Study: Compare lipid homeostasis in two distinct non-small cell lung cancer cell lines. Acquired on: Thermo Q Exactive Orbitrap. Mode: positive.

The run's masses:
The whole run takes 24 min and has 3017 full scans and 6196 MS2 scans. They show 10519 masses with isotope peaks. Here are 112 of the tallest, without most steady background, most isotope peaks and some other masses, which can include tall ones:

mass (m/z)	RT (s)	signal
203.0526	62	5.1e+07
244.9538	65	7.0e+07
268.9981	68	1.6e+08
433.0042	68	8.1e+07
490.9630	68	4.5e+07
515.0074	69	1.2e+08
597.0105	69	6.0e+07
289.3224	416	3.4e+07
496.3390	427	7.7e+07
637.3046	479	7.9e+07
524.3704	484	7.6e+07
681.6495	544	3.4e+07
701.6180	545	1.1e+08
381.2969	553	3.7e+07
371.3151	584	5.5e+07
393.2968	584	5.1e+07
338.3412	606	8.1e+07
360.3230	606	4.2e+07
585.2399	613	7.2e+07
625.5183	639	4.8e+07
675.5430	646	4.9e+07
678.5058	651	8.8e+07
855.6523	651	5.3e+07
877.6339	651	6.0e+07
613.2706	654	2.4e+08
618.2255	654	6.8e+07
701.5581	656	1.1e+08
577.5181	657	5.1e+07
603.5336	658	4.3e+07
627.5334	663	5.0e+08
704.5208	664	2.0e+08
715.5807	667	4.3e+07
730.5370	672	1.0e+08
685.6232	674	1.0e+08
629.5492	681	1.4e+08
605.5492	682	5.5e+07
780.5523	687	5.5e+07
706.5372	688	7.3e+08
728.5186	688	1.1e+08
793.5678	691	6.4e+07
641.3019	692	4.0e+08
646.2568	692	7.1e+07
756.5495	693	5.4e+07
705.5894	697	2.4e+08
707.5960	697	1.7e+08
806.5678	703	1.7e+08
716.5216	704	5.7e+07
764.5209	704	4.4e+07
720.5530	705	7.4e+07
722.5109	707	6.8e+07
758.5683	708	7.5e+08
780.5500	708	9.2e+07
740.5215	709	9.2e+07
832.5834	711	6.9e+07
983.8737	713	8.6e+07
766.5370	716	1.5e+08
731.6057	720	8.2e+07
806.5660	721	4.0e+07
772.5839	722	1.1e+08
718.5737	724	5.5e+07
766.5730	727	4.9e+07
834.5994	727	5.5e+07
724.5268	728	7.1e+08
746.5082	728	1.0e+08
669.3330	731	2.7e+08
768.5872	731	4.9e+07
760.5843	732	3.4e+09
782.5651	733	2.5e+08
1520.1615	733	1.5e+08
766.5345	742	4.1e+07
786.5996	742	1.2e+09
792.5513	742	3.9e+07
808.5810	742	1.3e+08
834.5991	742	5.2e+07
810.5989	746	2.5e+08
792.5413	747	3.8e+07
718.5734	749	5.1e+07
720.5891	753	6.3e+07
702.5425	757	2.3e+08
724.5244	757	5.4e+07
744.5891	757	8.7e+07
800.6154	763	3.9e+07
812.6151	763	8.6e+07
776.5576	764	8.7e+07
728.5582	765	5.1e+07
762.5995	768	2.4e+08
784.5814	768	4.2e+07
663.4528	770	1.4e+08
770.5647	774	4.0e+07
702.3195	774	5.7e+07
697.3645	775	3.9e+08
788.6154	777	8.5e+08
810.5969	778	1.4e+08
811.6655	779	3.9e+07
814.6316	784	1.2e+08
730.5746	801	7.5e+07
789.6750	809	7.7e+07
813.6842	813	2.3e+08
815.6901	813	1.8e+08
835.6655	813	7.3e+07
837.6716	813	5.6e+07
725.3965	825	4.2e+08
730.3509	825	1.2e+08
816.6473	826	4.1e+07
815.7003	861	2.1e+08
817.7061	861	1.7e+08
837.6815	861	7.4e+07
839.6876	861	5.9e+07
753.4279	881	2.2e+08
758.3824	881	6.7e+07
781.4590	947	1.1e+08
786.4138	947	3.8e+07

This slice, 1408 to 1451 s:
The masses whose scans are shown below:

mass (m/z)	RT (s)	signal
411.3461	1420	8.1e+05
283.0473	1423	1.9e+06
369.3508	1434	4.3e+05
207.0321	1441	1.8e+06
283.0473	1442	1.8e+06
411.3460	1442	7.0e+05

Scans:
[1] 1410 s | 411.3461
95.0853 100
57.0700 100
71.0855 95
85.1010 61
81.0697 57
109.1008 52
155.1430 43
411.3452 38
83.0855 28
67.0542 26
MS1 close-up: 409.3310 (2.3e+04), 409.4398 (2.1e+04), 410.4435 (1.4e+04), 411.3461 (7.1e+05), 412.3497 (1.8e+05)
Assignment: Tentative composition C25H47O4+.

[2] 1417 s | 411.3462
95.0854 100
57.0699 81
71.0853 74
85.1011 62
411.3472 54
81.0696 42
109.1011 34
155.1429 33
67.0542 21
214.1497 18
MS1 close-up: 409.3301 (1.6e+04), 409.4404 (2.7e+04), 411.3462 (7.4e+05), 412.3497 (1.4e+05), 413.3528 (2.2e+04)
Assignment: Tentative composition C25H47O4+.

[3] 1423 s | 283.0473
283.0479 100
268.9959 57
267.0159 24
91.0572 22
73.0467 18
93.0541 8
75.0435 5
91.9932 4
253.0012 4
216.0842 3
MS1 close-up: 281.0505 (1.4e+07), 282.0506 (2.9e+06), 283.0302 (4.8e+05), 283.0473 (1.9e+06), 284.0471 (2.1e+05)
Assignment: Fragments with one fitting formula: 93.0541 C3H9O3+, 75.0435 C3H7O2+. No formula scored well. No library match.

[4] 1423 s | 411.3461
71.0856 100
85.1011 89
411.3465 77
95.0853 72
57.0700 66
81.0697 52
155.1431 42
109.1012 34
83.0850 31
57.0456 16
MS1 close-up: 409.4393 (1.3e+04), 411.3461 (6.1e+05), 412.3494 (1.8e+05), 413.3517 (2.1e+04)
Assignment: Tentative composition C25H47O4+.

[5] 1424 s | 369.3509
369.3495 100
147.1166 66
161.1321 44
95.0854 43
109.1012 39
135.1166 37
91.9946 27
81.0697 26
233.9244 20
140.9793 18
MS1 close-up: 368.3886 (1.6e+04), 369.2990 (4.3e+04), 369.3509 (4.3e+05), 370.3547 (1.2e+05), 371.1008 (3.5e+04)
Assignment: Tentative composition C27H45+. Estimated probability 0.85.
Chance of each structure for C27H44 [M+H]+:
9,10-seco-5,7,10(19)-cholestatriene, C=C1CCCCC1=CC=C1CCCC2(C)C1CCC2C(C)CCCC(C)C: 0.06
C=CC(C(C)C)C(C)C1CCC2C3CC=C4CCCCC4(C)C3CCC12C: 0.05
CC(C)CCCC(C)C1CCC2C3C(CCC12C)C1(C)CCC=CC12CC32: 0.04
none of these: 0.85

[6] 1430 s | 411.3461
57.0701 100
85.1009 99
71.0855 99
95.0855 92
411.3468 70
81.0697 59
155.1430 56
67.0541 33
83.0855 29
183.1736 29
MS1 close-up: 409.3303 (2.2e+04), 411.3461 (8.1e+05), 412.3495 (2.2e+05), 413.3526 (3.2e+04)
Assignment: Tentative composition C25H47O4+.

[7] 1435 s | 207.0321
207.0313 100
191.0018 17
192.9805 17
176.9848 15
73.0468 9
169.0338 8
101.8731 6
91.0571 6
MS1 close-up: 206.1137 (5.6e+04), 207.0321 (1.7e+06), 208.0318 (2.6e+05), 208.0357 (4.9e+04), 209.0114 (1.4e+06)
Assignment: Reads as metal adduct ion. Estimated probability 0.51.

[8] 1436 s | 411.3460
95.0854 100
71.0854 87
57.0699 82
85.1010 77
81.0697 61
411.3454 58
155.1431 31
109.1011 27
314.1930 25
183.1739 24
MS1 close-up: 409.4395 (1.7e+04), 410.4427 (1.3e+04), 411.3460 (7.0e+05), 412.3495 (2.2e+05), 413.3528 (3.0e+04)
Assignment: Tentative composition C25H47O4+.

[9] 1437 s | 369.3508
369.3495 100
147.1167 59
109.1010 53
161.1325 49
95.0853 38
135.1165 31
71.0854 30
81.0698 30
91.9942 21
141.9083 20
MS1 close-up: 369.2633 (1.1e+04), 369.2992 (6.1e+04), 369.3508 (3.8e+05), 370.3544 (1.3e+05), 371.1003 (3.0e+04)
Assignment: [M+H-2H2O]+ of C27H48O2; a weak lead is 5-beta-cholestan-3-beta,6-beta-diol, CC(C)CCCC(C)C1CCC2C3CC(O)C4CC(O)CCC4(C)C3CCC12C or something close to it. Estimated probability 0.66.

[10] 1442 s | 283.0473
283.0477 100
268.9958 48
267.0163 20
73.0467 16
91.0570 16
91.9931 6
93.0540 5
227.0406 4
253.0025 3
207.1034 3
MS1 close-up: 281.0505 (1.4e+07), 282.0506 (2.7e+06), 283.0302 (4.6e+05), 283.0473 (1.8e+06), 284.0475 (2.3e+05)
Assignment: Fragments with one fitting formula: 93.0540 C3H9O3+. No formula scored well. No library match.

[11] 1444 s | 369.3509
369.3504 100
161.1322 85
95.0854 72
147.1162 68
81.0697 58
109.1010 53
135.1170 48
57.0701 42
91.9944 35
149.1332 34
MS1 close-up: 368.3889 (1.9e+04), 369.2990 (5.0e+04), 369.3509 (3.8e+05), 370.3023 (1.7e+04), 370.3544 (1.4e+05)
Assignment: [M+H-2H2O]+ of C27H48O2; a weak lead is 5-beta-cholestan-3-beta,6-beta-diol, CC(C)CCCC(C)C1CCC2C3CC(O)C4CC(O)CCC4(C)C3CCC12C or something close to it. Estimated probability 0.65.

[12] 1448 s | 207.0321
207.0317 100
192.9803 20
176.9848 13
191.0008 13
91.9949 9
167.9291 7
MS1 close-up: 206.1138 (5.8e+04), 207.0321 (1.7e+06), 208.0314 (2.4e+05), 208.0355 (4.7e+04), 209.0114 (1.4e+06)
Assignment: Reads as inorganic or metal-containing ion. Estimated probability 0.65.

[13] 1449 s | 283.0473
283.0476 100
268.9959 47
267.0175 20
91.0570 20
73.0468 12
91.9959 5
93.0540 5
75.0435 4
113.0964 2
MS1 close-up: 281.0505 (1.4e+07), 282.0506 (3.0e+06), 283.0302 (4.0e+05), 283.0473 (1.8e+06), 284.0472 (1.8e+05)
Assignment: Fragments with one fitting formula: 113.0964 C7H13O+, 93.0540 C3H9O3+, 75.0435 C3H7O2+. No formula scored well. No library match.

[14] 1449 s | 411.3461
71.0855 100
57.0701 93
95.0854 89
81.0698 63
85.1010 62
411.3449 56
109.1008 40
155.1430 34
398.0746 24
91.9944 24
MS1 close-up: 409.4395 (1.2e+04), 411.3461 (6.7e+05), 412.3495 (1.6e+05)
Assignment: Tentative composition C25H47O4+.

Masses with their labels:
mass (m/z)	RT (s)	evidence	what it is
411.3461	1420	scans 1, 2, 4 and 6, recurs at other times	tentatively C25H47O4+ (perhaps background, or a peak's tail)
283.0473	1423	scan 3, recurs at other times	unassigned (perhaps background, or a peak's tail)
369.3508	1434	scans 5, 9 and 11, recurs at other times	tentatively 5-beta-cholestan-3-beta,6-beta-diol or an isomer, C27H48O2 [M+H-2H2O]+ (perhaps background, or a peak's tail)
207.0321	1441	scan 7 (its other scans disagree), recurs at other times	probably a metal adduct ion (perhaps background, or a peak's tail)
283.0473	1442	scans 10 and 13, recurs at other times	unassigned (perhaps background, or a peak's tail)
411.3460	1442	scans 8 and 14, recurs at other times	tentatively C25H47O4+ (perhaps background, or a peak's tail)